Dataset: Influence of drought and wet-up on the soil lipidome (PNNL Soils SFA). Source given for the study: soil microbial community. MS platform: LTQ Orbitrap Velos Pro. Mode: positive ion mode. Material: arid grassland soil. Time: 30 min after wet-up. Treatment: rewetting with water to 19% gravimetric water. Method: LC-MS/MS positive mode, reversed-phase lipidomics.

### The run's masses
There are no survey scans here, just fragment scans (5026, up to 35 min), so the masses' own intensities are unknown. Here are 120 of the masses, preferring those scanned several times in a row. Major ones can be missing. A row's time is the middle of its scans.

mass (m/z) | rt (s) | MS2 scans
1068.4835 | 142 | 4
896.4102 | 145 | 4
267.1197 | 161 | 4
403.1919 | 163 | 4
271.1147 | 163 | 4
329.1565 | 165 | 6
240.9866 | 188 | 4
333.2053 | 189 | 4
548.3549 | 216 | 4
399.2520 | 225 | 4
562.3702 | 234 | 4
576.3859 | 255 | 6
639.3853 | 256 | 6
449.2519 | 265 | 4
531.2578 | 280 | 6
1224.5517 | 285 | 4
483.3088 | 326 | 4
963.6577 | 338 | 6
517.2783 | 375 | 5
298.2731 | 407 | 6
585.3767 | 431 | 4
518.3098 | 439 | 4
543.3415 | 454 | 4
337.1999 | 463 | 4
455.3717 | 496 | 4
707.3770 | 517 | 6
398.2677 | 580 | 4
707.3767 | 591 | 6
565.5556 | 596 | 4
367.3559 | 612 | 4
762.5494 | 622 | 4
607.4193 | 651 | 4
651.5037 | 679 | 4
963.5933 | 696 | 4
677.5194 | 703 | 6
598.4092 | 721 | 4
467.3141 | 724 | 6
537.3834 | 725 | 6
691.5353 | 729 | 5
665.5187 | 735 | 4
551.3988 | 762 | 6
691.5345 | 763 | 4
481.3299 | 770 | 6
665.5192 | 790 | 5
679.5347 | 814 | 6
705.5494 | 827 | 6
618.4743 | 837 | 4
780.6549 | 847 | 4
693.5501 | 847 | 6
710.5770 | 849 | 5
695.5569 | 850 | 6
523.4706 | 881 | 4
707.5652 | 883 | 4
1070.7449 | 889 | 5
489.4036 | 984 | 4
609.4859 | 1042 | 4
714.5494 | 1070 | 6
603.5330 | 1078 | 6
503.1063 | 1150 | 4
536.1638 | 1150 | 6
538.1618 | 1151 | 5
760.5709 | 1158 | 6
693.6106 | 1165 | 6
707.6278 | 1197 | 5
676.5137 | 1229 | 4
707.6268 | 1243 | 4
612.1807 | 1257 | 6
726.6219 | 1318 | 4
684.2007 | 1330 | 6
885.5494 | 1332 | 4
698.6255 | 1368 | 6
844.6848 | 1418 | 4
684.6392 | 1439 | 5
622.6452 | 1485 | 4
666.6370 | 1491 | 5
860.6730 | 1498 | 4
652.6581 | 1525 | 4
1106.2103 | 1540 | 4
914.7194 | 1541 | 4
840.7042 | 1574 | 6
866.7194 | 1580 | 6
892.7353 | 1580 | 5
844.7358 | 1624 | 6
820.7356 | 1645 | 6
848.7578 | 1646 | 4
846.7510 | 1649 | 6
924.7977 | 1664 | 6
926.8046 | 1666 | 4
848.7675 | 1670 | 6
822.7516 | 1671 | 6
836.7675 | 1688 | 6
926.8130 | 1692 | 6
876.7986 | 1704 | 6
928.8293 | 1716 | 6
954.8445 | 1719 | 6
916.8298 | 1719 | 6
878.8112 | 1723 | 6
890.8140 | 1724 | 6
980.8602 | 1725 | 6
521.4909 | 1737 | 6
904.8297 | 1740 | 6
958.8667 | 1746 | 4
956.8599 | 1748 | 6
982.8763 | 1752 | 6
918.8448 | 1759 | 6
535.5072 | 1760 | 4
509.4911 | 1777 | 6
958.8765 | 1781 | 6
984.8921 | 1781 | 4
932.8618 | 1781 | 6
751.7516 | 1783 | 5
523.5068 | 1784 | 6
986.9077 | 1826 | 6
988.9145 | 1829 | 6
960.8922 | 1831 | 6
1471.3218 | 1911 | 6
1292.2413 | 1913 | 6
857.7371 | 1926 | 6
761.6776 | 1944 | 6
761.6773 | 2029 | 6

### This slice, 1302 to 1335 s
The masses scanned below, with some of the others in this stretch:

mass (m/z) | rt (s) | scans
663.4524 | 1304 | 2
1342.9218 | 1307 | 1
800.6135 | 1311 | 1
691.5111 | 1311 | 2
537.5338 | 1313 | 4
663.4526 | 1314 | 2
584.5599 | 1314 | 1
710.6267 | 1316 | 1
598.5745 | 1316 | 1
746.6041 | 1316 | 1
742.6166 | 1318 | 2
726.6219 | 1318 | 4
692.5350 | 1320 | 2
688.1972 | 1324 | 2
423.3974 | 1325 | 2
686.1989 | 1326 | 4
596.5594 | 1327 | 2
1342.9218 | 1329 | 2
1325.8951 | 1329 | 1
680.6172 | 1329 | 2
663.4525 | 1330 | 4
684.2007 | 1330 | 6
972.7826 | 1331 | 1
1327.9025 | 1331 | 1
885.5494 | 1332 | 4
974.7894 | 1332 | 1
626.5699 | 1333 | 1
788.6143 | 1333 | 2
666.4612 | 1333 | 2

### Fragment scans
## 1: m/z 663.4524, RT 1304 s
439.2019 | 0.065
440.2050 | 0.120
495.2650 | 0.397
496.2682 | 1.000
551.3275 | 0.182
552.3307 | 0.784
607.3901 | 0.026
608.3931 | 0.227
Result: Ion formula C42H64O4P+; adduct and structure open. Much of the strong signal is not assigned to this ion.

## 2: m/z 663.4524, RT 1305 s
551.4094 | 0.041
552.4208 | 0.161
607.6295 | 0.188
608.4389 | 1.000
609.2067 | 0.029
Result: Ion formula C42H64O4P+; adduct and structure open. A better scan would help confirm this.

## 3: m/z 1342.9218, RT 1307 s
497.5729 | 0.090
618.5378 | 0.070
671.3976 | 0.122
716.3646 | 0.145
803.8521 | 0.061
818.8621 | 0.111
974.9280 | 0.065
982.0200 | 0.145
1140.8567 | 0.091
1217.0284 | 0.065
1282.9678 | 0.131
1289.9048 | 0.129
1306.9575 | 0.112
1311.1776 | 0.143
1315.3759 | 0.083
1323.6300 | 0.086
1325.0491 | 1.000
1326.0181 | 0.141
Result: Ion formula C84H130NO8P2+; adduct and structure open. Another ion of the same compound would help confirm this. Much of the strong signal is not assigned to this ion.

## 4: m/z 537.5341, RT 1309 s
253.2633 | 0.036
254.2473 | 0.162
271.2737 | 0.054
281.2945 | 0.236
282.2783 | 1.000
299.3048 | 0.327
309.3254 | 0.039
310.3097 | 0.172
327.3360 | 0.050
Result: Tentatively N-[2-(hexadecanoylamino)ethyl]hexadecanamide, CCCCCCCCCCCCCCCC(=O)NCCNC(=O)CCCCCCCCCCCCCCC or a related isomer (C34H68N2O2, [M+H]+).
Fragment ions:
  m/z 327.3360 C20H43N2O+
  m/z 310.3097 C20H40NO+
  m/z 299.3048 C18H39N2O+
  m/z 282.2783 C18H36NO+
  m/z 281.2945 C18H37N2+
  m/z 271.2737 C16H35N2O+
  m/z 254.2473 C16H32NO+

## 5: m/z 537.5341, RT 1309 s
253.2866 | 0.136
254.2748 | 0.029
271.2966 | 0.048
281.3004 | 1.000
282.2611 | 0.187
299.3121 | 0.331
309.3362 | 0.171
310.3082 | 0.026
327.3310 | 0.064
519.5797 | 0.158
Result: Ion formula C34H69N2O2+; adduct and structure open. A better scan would help confirm this. Much of the strong signal is not assigned to this ion.

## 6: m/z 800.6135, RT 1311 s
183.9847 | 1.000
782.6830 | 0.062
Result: Ion formula probably C45H87NO8P+. A better scan would help confirm this. Much of the strong signal is not assigned to this ion.

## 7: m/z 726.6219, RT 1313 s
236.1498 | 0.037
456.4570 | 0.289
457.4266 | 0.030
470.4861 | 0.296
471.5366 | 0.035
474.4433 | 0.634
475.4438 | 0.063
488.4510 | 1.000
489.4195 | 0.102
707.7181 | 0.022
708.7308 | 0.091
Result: Ion formula C43H84NO7+; adduct and structure open. A better scan would help confirm this.

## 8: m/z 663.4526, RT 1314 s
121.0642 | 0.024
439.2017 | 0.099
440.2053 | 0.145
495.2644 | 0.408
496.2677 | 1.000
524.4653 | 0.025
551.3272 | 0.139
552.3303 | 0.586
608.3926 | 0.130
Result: Ion formula C42H64O4P+; adduct and structure open. Much of the strong signal is not assigned to this ion.

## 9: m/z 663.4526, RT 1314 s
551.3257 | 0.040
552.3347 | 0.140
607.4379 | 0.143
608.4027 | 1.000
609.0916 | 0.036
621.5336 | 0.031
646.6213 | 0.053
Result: Ion formula probably C42H64O4P+. A better scan would help confirm this.

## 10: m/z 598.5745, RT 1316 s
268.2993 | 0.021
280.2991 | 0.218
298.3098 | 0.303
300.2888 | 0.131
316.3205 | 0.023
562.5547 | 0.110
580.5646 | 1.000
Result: A weak lead: Cer 37:0;O3, C37H75NO4, [M+H]+.
Fragment ions:
  m/z 580.5646 C37H74NO3+ (H2O lost)
  m/z 562.5547 C37H72NO2+ (2 H2O lost)
  m/z 300.2888 C18H38NO2+
  m/z 298.3098 C19H40NO+
  m/z 280.2991 C19H38N+

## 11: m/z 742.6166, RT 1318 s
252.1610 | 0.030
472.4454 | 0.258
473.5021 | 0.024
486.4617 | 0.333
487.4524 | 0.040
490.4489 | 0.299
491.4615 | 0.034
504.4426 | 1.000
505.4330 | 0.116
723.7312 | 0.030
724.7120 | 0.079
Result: Ion formula C43H84NO8+; adduct and structure open. A better scan would help confirm this.

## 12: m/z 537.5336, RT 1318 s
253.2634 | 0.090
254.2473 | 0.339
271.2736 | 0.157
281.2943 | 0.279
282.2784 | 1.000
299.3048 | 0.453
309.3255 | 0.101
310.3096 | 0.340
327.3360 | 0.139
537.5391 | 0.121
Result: Tentatively N-[2-(hexadecanoylamino)ethyl]hexadecanamide, CCCCCCCCCCCCCCCC(=O)NCCNC(=O)CCCCCCCCCCCCCCC or a related isomer (C34H68N2O2, [M+H]+). Likely class: Fatty Acyls.
Fragment ions:
  m/z 537.5391 precursor
  m/z 327.3360 C20H43N2O+
  m/z 310.3096 C20H40NO+
  m/z 309.3255 C20H41N2+
  m/z 299.3048 C18H39N2O+
  m/z 282.2784 C18H36NO+
  m/z 281.2943 C18H37N2+
  m/z 271.2736 C16H35N2O+
  m/z 254.2473 C16H32NO+
  m/z 253.2634 C16H33N2+

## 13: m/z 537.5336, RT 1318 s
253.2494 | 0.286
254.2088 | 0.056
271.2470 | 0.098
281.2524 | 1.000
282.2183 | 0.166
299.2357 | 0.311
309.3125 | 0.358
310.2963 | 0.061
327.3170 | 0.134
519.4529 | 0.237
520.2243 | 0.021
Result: Ion formula C34H69N2O2+; adduct and structure open. A better scan would help confirm this. Much of the strong signal is not assigned to this ion.

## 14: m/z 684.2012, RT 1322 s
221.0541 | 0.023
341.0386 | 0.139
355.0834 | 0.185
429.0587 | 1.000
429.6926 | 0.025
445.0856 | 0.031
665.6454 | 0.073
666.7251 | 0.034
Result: Likely siloxane background ion. A better scan would help confirm this.

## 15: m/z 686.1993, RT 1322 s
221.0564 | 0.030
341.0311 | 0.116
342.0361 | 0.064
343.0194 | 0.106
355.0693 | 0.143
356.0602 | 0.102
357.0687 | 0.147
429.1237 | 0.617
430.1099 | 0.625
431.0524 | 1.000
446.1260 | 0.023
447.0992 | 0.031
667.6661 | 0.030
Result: Likely siloxane background ion. A better scan would help confirm this.

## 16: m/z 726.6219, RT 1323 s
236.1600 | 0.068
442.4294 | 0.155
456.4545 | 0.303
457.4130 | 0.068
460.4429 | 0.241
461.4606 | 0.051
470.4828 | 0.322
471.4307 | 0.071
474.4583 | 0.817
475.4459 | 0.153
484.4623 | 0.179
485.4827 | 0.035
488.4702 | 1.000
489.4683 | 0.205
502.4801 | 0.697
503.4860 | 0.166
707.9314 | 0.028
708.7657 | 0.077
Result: Ion formula C43H84NO7+; adduct and structure open. A better scan would help confirm this.

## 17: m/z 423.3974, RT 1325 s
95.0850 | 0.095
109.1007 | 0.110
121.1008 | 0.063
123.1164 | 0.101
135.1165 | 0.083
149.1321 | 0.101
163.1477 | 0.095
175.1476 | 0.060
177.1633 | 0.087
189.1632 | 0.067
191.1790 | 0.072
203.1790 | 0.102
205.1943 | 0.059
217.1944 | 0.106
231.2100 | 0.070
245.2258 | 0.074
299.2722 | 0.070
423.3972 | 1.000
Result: Ion formula probably C31H51+.
Fragment ions:
  m/z 423.3972 precursor
  m/z 299.2722 C22H35+ (C9H16 lost)
  m/z 245.2258 C18H29+ (C13H22 lost)
  m/z 231.2100 C17H27+ (C14H24 lost)
  m/z 217.1944 C16H25+
  m/z 205.1943 C15H25+
  m/z 203.1790 C15H23+
  m/z 191.1790 C14H23+
  m/z 189.1632 C14H21+
  m/z 177.1633 C13H21+
  m/z 175.1476 C13H19+
  m/z 163.1477 C12H19+
  m/z 149.1321 C11H17+
  m/z 135.1165 C10H15+
  m/z 123.1164 C9H15+
  m/z 121.1008 C9H13+
  m/z 109.1007 C8H13+
  m/z 95.0850 C7H11+

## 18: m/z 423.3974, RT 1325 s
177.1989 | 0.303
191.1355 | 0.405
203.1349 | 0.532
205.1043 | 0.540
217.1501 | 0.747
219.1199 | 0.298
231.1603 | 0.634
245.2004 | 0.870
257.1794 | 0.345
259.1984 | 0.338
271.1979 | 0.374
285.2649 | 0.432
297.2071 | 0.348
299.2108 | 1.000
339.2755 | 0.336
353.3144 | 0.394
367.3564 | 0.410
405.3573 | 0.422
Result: Ion formula probably C31H51+. A better scan would help confirm this. Much of the strong signal is not assigned to this ion.

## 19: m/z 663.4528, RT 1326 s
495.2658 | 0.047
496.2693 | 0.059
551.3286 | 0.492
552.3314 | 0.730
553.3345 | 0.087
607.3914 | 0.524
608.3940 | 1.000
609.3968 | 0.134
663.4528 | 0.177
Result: Likely Tris(2,4-di-tert-butylphenyl)phosphate, CC(C)(C)c1ccc(OP(=O)(Oc2ccc(C(C)(C)C)cc2C(C)(C)C)Oc2ccc(C(C)(C)C)cc2C(C)(C)C)c(C(C)(C)C)c1 (C42H63O4P, [M+H]+). Likely class: Organic phosphoric acids and derivatives.
Fragment ions:
  m/z 663.4528 precursor
  m/z 608.3940 C38H57O4P+•
  m/z 607.3914 C38H56O4P+ (C4H8 lost)
  m/z 551.3286 C34H48O4P+ (C8H16 lost)
  m/z 495.2658 C30H40O4P+ (C12H24 lost)
Ranked candidates for C42H63O4P [M+H]+:
  Tris(2,4-di-tert-butylphenyl)phosphate, CC(C)(C)c1ccc(OP(=O)(Oc2ccc(C(C)(C)C)cc2C(C)(C)C)Oc2ccc(C(C)(C)C)cc2C(C)(C)C)c(C(C)(C)C)c1 (0.87)
  not listed (0.13)

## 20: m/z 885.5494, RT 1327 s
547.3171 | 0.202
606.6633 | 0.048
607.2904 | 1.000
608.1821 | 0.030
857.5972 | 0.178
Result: Tentatively Pheophytin-b, C=Cc1c(C)c2cc3nc(c4c5[nH]c(cc6nc(cc1[nH]2)C(C=O)=C6CC)c(C)c5C(=O)C4C(=O)OC)C(CCC(=O)OCC=C(C)CCCC(C)CCCC(C)CCCC(C)C)C3C or a related isomer (C55H72N4O6, [M+H]+). Likely class: Tetrapyrroles and derivatives. A better scan would help confirm this.
Fragment ions:
  m/z 607.2904 C36H39N4O5+

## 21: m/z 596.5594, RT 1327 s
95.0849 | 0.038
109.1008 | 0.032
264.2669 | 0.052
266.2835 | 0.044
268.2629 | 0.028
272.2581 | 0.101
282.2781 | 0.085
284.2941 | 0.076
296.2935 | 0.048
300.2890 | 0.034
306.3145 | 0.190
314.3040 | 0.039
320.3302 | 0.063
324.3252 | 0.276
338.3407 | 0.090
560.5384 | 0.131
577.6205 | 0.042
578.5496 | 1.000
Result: Likely the lipid Cer 37:1;O3 (C37H73NO4, [M+H]+).
Fragment ions:
  m/z 578.5496 C37H72NO3+ (H2O lost)
  m/z 560.5384 C37H70NO2+ (2 H2O lost)
  m/z 338.3407 C22H44NO+
  m/z 324.3252 C21H42NO+
  m/z 320.3302 C22H42N+
  m/z 306.3145 C21H40N+
  m/z 296.2935 C19H38NO+
  m/z 284.2941 C18H38NO+
  m/z 282.2781 C18H36NO+
  m/z 272.2581 C16H34NO2+
  m/z 266.2835 C18H36N+
  m/z 264.2669 C18H34N+

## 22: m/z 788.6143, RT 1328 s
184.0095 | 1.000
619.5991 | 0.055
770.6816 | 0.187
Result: Ion formula probably C44H87NO8P+.

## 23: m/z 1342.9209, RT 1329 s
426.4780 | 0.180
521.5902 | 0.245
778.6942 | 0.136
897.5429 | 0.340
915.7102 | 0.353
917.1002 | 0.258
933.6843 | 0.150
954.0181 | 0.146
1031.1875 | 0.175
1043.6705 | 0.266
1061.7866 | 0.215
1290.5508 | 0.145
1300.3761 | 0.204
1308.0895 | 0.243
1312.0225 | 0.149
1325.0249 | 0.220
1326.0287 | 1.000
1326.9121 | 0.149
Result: Ion formula C84H130NO8P2+; adduct and structure open. Another ion of the same compound would help confirm this. Much of the strong signal is not assigned to this ion.

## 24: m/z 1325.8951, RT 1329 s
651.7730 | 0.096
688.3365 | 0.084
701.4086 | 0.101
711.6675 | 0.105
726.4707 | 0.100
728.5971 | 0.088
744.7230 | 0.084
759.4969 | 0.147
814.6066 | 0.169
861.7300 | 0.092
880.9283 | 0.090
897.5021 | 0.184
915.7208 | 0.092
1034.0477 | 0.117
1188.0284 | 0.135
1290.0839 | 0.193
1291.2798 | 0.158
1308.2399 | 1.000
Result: Ion formula C84H127O8P2+; adduct and structure open. Another ion of the same compound would help confirm this. Much of the strong signal is not assigned to this ion.

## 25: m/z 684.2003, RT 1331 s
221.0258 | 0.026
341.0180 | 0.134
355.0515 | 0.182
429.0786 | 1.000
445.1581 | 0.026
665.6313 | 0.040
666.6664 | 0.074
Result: Likely siloxane background ion. A better scan would help confirm this.

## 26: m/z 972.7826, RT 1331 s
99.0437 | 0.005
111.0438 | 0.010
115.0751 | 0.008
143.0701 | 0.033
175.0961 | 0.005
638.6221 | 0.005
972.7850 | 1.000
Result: Fragments with one fitting formula: 143.0701 C7H11O3+, 115.0751 C6H11O2+, 111.0438 C6H7O2+.

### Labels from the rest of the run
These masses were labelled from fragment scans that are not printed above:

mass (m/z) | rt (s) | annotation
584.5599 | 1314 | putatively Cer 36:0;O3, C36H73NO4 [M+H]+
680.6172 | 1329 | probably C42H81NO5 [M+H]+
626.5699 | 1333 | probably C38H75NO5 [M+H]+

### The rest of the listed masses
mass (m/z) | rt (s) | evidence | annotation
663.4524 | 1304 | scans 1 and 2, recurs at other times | probably C42H64O4P+ (the spectrum may be mixed) (perhaps background, or a peak's tail)
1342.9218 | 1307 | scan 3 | probably C84H130NO8P2+ (the spectrum may be mixed)
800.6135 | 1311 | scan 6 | tentatively C45H87NO8P+ (the spectrum may be mixed)
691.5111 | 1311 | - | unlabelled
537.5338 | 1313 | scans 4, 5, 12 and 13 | tentatively N-[2-(hexadecanoylamino)ethyl]hexadecanamide or an isomer, C34H68N2O2 [M+H]+, usually a lab contaminant
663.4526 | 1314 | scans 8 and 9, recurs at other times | probably C42H64O4P+ (the spectrum may be mixed) (perhaps background, or a peak's tail)
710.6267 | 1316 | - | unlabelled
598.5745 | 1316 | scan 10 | tentatively Cer 37:0;O3, C37H75NO4 [M+H]+
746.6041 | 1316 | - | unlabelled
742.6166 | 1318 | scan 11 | probably C43H84NO8+
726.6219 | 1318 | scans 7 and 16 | probably C43H84NO7+
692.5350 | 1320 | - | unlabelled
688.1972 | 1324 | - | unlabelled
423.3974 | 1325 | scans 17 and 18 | tentatively C31H51+
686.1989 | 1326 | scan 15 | probably a siloxane background ion
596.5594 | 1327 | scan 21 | likely Cer 37:1;O3, C37H73NO4 [M+H]+
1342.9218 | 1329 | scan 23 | probably C84H130NO8P2+ (the spectrum may be mixed)
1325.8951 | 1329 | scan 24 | probably C84H127O8P2+ (the spectrum may be mixed)
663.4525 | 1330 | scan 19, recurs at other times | likely Tris(2,4-di-tert-butylphenyl)phosphate, C42H63O4P [M+H]+, usually a lab contaminant (perhaps background, or a peak's tail)
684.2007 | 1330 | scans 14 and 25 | probably a siloxane background ion
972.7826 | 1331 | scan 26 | unlabelled
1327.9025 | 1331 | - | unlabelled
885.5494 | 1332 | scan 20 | tentatively Pheophytin-b or an isomer, C55H72N4O6 [M+H]+
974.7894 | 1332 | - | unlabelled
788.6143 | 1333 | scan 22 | tentatively C44H87NO8P+
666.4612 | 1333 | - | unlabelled